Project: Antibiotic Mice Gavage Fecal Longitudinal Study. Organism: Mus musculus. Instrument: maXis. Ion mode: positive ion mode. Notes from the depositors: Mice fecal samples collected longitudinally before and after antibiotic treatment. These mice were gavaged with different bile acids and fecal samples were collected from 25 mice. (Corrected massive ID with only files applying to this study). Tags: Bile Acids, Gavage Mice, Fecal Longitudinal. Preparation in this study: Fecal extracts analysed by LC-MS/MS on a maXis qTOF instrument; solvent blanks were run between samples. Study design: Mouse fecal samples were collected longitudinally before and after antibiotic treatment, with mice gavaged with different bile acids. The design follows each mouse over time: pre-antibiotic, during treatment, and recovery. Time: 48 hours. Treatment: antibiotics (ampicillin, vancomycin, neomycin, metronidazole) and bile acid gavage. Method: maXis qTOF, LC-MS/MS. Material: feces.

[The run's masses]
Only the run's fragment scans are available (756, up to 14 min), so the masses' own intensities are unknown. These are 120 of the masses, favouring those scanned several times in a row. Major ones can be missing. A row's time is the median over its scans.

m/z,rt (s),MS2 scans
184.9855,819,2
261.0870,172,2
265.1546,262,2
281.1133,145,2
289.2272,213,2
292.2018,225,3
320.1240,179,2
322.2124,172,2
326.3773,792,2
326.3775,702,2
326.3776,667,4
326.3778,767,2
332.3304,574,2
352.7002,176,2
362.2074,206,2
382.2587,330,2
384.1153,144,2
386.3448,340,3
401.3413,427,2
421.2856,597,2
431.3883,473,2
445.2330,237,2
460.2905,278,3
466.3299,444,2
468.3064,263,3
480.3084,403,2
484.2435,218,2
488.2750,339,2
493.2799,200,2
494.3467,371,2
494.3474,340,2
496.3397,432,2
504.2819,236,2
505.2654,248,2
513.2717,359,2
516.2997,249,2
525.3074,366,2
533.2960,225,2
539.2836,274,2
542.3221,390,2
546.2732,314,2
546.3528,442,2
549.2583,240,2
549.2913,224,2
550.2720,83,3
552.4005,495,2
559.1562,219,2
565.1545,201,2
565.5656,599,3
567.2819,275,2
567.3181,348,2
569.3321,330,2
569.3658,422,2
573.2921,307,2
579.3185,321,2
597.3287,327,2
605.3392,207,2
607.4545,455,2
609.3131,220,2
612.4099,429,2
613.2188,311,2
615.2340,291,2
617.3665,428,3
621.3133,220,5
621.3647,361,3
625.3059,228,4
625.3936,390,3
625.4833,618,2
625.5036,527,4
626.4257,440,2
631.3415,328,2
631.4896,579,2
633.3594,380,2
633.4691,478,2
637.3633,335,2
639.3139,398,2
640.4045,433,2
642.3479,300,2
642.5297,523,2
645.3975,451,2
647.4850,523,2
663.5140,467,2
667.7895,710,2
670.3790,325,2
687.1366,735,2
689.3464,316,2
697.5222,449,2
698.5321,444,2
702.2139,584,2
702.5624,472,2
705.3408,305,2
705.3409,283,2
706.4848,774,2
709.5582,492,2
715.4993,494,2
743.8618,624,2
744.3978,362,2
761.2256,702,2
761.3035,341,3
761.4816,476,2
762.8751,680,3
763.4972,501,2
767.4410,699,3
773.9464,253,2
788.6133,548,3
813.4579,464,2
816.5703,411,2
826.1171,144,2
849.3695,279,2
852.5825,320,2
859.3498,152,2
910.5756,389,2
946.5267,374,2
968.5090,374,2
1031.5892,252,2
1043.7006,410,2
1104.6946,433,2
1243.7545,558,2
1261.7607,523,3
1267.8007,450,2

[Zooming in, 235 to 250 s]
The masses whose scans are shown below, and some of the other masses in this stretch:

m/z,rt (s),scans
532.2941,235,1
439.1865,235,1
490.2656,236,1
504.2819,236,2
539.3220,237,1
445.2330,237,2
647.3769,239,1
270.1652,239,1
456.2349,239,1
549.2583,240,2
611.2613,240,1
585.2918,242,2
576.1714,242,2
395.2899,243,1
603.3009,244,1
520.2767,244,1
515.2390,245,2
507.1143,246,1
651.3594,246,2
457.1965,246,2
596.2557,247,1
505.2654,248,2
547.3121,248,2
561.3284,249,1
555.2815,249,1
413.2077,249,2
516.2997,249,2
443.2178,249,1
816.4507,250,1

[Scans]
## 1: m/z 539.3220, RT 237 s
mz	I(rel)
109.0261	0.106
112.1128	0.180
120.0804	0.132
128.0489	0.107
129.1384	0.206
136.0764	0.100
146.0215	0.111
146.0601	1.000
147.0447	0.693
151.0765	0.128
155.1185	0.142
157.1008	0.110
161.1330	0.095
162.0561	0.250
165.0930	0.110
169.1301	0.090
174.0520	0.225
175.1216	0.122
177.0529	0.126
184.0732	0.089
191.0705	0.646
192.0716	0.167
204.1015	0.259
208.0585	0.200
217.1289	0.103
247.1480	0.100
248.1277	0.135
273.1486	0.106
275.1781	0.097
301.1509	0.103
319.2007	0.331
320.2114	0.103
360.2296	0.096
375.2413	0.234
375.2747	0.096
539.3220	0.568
C30H43N4O5+; most likely C30H42N4O5 as [M+H]+. No structure assigned. This scan alone may not settle the call.
Chance of each structure for C30H42N4O5 [M+H]+:
  COc1ccc(C=CC(=O)N2CCCCNCCCNC(c3ccc(O)cc3)CC(=O)NCCC2)cc1OC (in silico) 0.11
  not listed 0.89
Peaks:
  m/z 539.3220 precursor
  m/z 375.2747 C21H35N4O2+
  m/z 375.2413 C25H31N2O+
  m/z 320.2114 C21H26N3+
  m/z 319.2007 C18H27N2O3+
  m/z 301.1509 C12H21N4O5+
  m/z 275.1781 C21H23+
  m/z 273.1486 C17H21O3+
  m/z 248.1277 C14H18NO3+
  m/z 247.1480 C19H19+
  m/z 217.1289 C8H17N4O3+
  m/z 208.0585 C8H8N4O3+•
  m/z 204.1015 C12H14NO2+
  m/z 191.0705 C11H11O3+
  m/z 177.0529 C8H7N3O2+•
  m/z 161.1330 C12H17+
  m/z 157.1008 C12H13+
  m/z 155.1185 C8H15N2O+
  m/z 147.0447 C9H7O2+
  m/z 146.0601 C9H8NO+
  m/z 136.0764 C8H10NO+
  m/z 129.1384 C7H17N2+
  m/z 128.0489 C9H6N+
  m/z 120.0804 C8H10N+
  m/z 112.1128 C7H14N+
  m/z 109.0261 C4H3N3O+•

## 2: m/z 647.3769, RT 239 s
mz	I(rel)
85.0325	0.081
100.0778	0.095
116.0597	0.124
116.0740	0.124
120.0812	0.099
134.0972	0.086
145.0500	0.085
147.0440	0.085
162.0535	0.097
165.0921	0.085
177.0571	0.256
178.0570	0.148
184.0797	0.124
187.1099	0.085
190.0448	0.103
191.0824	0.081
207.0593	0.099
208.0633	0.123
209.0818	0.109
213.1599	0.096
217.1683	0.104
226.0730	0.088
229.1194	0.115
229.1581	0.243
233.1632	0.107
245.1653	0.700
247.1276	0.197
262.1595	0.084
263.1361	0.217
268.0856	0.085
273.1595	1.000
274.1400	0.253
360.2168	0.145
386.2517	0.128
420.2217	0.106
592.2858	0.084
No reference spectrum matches. No formula scored well. By mass alone: 134.0972 C9H12N+, 120.0812 C8H10N+.

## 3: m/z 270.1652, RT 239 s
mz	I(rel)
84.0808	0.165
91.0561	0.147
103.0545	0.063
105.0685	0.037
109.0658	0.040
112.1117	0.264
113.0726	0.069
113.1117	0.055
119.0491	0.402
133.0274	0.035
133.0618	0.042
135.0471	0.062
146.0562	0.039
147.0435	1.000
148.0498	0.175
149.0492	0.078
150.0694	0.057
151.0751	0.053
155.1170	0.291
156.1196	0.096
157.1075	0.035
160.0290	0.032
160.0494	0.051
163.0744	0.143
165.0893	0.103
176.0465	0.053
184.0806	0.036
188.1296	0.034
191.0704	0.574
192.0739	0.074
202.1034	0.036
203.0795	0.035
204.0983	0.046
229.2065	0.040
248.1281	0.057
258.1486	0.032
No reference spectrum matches. No formula scored well. By mass alone: 84.0808 C5H10N+.

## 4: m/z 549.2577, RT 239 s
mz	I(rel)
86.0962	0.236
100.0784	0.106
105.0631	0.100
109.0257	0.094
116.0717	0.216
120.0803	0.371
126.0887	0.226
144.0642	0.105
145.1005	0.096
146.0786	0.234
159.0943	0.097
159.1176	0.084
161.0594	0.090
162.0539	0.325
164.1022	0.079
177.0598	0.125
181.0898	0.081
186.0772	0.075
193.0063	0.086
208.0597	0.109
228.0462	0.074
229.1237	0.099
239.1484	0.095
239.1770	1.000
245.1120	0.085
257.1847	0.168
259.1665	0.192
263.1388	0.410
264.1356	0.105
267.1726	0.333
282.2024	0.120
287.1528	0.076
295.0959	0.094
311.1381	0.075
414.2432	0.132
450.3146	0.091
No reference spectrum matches. No formula scored well. By mass alone: 159.1176 C12H15+, 145.1005 C11H13+, 120.0803 C8H10N+, 86.0962 C5H12N+.

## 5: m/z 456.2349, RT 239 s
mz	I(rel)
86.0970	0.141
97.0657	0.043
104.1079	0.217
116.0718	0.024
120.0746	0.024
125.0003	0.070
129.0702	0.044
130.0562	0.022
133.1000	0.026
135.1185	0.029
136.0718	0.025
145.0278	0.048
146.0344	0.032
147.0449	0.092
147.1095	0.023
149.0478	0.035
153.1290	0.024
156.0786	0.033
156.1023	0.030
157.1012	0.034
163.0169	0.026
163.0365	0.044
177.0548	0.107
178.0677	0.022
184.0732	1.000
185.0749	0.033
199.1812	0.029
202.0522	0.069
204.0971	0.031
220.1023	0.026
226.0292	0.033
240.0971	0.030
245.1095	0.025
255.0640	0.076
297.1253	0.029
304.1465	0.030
C19H39NO9P+; most likely C19H38NO9P as [M+H]+. No structure assigned. Likely class: Glycerophospholipids.
Peaks:
  m/z 255.0640 C8H16O7P+
  m/z 184.0732 C5H15NO4P+
  m/z 177.0548 C10H9O3+
  m/z 147.0449 C9H7O2+
  m/z 145.0278 C9H5O2+
  m/z 129.0702 C10H9+
  m/z 125.0003 C2H6O4P+
  m/z 104.1079 C5H14NO+
  m/z 97.0657 C6H9O+
  m/z 86.0970 C5H12N+

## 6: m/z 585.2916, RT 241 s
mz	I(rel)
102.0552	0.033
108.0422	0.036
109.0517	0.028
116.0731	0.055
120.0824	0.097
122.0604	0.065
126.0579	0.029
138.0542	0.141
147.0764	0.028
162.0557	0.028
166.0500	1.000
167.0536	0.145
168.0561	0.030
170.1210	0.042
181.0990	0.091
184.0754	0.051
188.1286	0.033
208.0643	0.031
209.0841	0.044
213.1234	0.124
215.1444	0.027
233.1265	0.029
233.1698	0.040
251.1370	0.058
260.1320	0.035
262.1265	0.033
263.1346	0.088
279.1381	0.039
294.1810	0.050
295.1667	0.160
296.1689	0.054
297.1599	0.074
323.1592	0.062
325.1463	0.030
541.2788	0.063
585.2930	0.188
Ion formula probably C30H41N4O8+. This ion alone may not settle the call.
Peaks:
  m/z 585.2930 precursor
  m/z 323.1592 C16H23N2O5+
  m/z 297.1599 C18H21N2O2+
  m/z 295.1667 C15H23N2O4+
  m/z 294.1810 C15H24N3O3+
  m/z 263.1346 C9H19N4O5+
  m/z 213.1234 C10H17N2O3+
  m/z 184.0754 C12H10NO+
  m/z 166.0500 C8H8NO3+
  m/z 138.0542 C7H8NO2+
  m/z 122.0604 C7H8NO+

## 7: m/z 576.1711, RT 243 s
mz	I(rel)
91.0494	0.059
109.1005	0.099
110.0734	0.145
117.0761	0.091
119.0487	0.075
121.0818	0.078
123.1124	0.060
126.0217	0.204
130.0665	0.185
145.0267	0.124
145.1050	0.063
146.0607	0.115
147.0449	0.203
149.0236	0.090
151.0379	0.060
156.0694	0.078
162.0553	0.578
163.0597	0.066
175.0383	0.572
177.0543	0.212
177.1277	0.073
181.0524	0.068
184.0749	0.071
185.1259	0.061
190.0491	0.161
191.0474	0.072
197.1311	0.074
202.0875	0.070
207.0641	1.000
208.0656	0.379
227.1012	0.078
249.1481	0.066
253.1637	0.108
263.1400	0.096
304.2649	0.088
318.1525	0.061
Ion formula probably C27H30NO13+.
Peaks:
  m/z 249.1481 C15H21O3+
  m/z 207.0641 C11H11O4+
  m/z 190.0491 C10H8NO3+
  m/z 184.0749 C12H10NO+
  m/z 177.1277 C12H17O+
  m/z 177.0543 C10H9O3+
  m/z 175.0383 C10H7O3+
  m/z 162.0553 C9H8NO2+
  m/z 149.0236 C8H5O3+
  m/z 147.0449 C9H7O2+
  m/z 119.0487 C8H7O+
  m/z 109.1005 C8H13+

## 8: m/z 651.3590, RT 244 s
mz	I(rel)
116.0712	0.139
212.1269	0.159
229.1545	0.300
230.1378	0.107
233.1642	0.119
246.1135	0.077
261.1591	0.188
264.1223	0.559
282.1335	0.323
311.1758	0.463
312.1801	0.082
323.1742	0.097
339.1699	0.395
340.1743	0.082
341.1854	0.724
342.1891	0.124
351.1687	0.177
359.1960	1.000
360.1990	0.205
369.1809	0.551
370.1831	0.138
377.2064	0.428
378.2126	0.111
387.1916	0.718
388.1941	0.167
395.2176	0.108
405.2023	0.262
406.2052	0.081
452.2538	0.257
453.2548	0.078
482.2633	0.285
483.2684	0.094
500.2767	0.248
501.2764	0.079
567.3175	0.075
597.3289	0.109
C32H51N4O10+; most likely C32H50N4O10 as [M+H]+. No structure assigned. Likely class: Carboxylic acids and derivatives.
Chance of each structure for C32H50N4O10 [M+H]+:
  CC(C)CC(NC(=O)C(Cc1ccccc1)NCC(=O)C(O)C(O)C(O)CO)C(=O)NC(CC(C)C)C(=O)N1CCCC1C(=O)O (in silico) 0.18
  not listed 0.82
Peaks:
  m/z 597.3289 C32H45N4O7+ (loss of 3 H2O)
  m/z 501.2764 C31H37N2O4+
  m/z 500.2767 C27H38N3O6+
  m/z 482.2633 C24H38N2O8+•
  m/z 405.2023 C21H29N2O6+
  m/z 395.2176 C20H31N2O6+
  m/z 387.1916 C21H27N2O5+
  m/z 377.2064 C20H29N2O5+
  m/z 369.1809 C21H25N2O4+
  m/z 359.1960 C20H27N2O4+
  m/z 351.1687 C21H23N2O3+
  m/z 341.1854 C20H25N2O3+
  m/z 339.1699 C20H23N2O3+
  m/z 323.1742 C20H23N2O2+
  m/z 311.1758 C19H23N2O2+
  m/z 282.1335 C14H20NO5+
  m/z 264.1223 C14H18NO4+
  m/z 261.1591 C15H21N2O2+
  m/z 246.1135 C14H16NO3+
  m/z 233.1642 C14H21N2O+
  m/z 230.1378 C11H20NO4+
  m/z 229.1545 C11H21N2O3+
  m/z 212.1269 C9H16N4O2+•
  m/z 116.0712 C5H10NO2+

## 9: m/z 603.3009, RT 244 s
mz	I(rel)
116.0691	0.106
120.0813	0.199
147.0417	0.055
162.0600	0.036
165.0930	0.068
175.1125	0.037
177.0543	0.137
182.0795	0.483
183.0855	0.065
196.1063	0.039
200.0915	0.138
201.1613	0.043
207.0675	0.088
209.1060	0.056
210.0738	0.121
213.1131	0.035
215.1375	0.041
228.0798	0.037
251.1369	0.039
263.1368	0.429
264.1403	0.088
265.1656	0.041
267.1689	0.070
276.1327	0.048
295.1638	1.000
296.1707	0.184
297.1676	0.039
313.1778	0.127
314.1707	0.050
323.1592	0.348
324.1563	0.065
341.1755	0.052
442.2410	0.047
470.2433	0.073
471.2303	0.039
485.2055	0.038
C30H43N4O9+; most likely C30H42N4O9 as [M+H]+. No structure assigned. Likely class: Carboxylic acids and derivatives.
Peaks:
  m/z 470.2433 C29H32N3O3+
  m/z 341.1755 C21H25O4+
  m/z 324.1563 C15H22N3O5+
  m/z 323.1592 C16H23N2O5+
  m/z 314.1707 C14H24N3O5+
  m/z 313.1778 C18H23N3O2+•
  m/z 296.1707 C12H26NO7+
  m/z 295.1638 C15H23N2O4+
  m/z 267.1689 C14H23N2O3+
  m/z 200.0915 C9H14NO4+
  m/z 182.0795 C7H10N4O2+•
  m/z 177.0543 C10H9O3+
  m/z 120.0813 C8H10N+

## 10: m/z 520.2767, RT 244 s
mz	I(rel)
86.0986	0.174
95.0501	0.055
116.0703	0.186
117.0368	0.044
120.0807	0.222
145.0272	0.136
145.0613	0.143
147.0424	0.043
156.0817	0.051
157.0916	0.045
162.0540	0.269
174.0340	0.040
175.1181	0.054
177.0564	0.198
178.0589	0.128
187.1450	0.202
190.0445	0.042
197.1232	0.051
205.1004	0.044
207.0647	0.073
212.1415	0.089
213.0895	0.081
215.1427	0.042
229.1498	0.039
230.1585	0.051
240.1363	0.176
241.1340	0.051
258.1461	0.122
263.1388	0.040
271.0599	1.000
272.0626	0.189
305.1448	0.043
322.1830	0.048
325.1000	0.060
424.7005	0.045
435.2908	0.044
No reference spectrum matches. No formula scored well. By mass alone: 120.0807 C8H10N+, 116.0703 C5H10NO2+.

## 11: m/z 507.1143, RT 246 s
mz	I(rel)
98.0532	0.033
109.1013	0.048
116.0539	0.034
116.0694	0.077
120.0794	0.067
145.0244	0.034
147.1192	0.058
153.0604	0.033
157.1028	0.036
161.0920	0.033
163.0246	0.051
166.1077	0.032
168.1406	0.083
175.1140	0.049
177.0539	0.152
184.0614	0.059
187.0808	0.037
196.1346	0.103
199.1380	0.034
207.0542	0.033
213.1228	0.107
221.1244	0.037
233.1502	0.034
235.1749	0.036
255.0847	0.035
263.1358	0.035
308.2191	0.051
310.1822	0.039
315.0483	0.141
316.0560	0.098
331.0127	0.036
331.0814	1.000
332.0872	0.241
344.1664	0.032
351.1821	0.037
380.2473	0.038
[M+H]+ of C23H22O13; a weak lead is 7-GlcA tricin, COc1cc(-c2cc(=O)c3c(O)cc(OC4OC(C(=O)O)C(O)C(O)C4O)cc3o2)cc(OC)c1O or something close to it. Likely class: Flavonoids.
Peaks:
  m/z 331.0814 C17H15O7+
  m/z 315.0483 C16H11O7+
  m/z 177.0539 C10H9O3+
  m/z 163.0246 C5H7O6+
  m/z 109.1013 C8H13+

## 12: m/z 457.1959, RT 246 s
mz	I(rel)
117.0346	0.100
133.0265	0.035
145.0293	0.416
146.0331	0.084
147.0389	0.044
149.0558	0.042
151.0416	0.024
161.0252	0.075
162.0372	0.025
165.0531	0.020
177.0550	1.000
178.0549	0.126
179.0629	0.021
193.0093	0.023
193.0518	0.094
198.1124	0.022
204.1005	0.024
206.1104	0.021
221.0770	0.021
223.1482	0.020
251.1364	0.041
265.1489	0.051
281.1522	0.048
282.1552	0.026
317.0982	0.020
C24H29N2O7+; most likely C24H28N2O7 as [M+H]+. No structure assigned. Likely class: Cinnamic acids and derivatives.
Peaks:
  m/z 281.1522 C19H21O2+
  m/z 177.0550 C10H9O3+
  m/z 149.0558 C4H9N2O4+
  m/z 145.0293 C9H5O2+

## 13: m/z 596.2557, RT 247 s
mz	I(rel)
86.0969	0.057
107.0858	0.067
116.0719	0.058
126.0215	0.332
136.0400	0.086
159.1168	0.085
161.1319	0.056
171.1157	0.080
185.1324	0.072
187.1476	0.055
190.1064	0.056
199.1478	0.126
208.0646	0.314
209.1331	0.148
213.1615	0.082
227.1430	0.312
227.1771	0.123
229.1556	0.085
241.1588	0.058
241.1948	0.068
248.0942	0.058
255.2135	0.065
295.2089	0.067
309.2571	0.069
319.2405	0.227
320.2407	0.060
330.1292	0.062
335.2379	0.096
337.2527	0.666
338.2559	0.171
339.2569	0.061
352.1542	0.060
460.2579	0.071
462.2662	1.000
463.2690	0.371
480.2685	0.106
[M+H]+ of C26H45NO10S2; a weak lead is 3-Sulfocholyltaurine, CC(CCC(=O)NCCS(=O)(=O)O)C1CCC2C3C(O)CC4CC(OS(=O)(=O)O)CCC4(C)C3CC(O)C12C or something close to it. Likely class: Steroids and steroid derivatives.
Chance of each structure for C26H45NO10S2 [M+H]+:
  3-Sulfocholyltaurine, CC(CCC(=O)NCCS(=O)(=O)O)C1CCC2C3C(O)CC4CC(OS(=O)(=O)O)CCC4(C)C3CC(O)C12C 0.40
  CC(CCC(=O)NCCS(=O)(=O)O)C1CCC2C3C(OS(=O)(=O)O)CC4CC(O)CCC4(C)C3CC(O)C12C 0.13
  CC(CCC(=O)NCCS(=O)(=O)O)C1CCC2C3C(OS(=O)(=O)O)C(O)C4CC(O)CCC4(C)C3CCC12C 0.06
  not listed 0.41
Peaks:
  m/z 460.2579 C19H42NO9S+
  m/z 337.2527 C24H33O+
  m/z 335.2379 C24H31O+
  m/z 320.2407 C20H34NS+
  m/z 319.2405 C24H31+
  m/z 309.2571 C23H33+
  m/z 295.2089 C18H31OS+
  m/z 255.2135 C16H31S+
  m/z 248.0942 C10H18NO4S+
  m/z 241.1948 C18H25+
  m/z 241.1588 C17H21O+
  m/z 227.1430 C16H19O+
  m/z 209.1331 C16H17+
  m/z 208.0646 C7H14NO4S+
  m/z 199.1478 C15H19+
  m/z 190.1064 C8H16NO4+
  m/z 187.1476 C14H19+
  m/z 185.1324 C14H17+
  m/z 161.1319 C12H17+
  m/z 159.1168 C12H15+
  m/z 136.0400 C7H6NO2+
  m/z 126.0215 C2H8NO3S+
  m/z 107.0858 C8H11+
  m/z 86.0969 C5H12N+

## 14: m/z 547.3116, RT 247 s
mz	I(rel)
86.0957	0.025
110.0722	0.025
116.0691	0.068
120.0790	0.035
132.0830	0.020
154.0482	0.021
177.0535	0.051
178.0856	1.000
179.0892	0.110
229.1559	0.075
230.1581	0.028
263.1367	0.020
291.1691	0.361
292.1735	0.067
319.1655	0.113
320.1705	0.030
C28H43N4O7+; most likely C28H42N4O7 as [M+H]+. No structure assigned.
Peaks:
  m/z 319.1655 C17H23N2O4+
  m/z 291.1691 C16H23N2O3+
  m/z 178.0856 C10H12NO2+

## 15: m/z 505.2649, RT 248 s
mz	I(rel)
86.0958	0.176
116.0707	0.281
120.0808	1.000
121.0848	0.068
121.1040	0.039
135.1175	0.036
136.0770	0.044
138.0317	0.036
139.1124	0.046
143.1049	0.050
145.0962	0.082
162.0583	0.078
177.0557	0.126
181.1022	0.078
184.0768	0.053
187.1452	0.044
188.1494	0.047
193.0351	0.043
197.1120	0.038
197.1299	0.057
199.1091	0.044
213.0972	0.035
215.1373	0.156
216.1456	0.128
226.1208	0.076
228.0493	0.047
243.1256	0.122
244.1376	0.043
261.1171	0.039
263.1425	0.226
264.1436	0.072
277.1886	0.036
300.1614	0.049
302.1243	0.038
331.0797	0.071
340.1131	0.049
C25H37N4O7+; most likely C25H36N4O7 as [M+H]+. No structure assigned. This scan alone may not settle the call.
Peaks:
  m/z 340.1131 C14H18N3O7+
  m/z 263.1425 C19H19O+
  m/z 243.1256 C15H17NO2+•
  m/z 228.0493 C9H10NO6+
  m/z 145.0962 C6H13N2O2+
  m/z 139.1124 C9H15O+
  m/z 120.0808 C8H10N+
  m/z 116.0707 C5H10NO2+
  m/z 86.0958 C5H12N+

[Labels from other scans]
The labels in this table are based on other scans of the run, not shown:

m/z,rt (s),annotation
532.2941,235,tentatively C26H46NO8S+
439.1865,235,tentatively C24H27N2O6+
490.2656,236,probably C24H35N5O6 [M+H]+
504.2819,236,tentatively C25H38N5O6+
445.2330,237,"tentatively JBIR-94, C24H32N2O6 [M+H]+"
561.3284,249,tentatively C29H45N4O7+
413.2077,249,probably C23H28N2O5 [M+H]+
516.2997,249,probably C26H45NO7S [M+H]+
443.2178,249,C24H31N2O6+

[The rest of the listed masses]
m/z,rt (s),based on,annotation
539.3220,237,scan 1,probably C30H42N4O5 [M+H]+
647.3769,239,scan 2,unassigned
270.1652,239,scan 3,unassigned
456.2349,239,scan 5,probably C19H38NO9P [M+H]+
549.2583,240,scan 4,unassigned
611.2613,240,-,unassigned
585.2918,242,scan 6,tentatively C30H41N4O8+
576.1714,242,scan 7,tentatively C27H30NO13+
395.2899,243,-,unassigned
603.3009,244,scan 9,probably C30H42N4O9 [M+H]+
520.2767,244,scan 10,unassigned
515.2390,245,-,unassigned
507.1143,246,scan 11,"tentatively 7-GlcA tricin or an isomer, C23H22O13 [M+H]+"
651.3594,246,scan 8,probably C32H50N4O10 [M+H]+
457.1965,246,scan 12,probably C24H28N2O7 [M+H]+
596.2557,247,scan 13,"tentatively 3-Sulfocholyltaurine or an isomer, C26H45NO10S2 [M+H]+"
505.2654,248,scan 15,probably C25H36N4O7 [M+H]+
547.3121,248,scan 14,probably C28H42N4O7 [M+H]+
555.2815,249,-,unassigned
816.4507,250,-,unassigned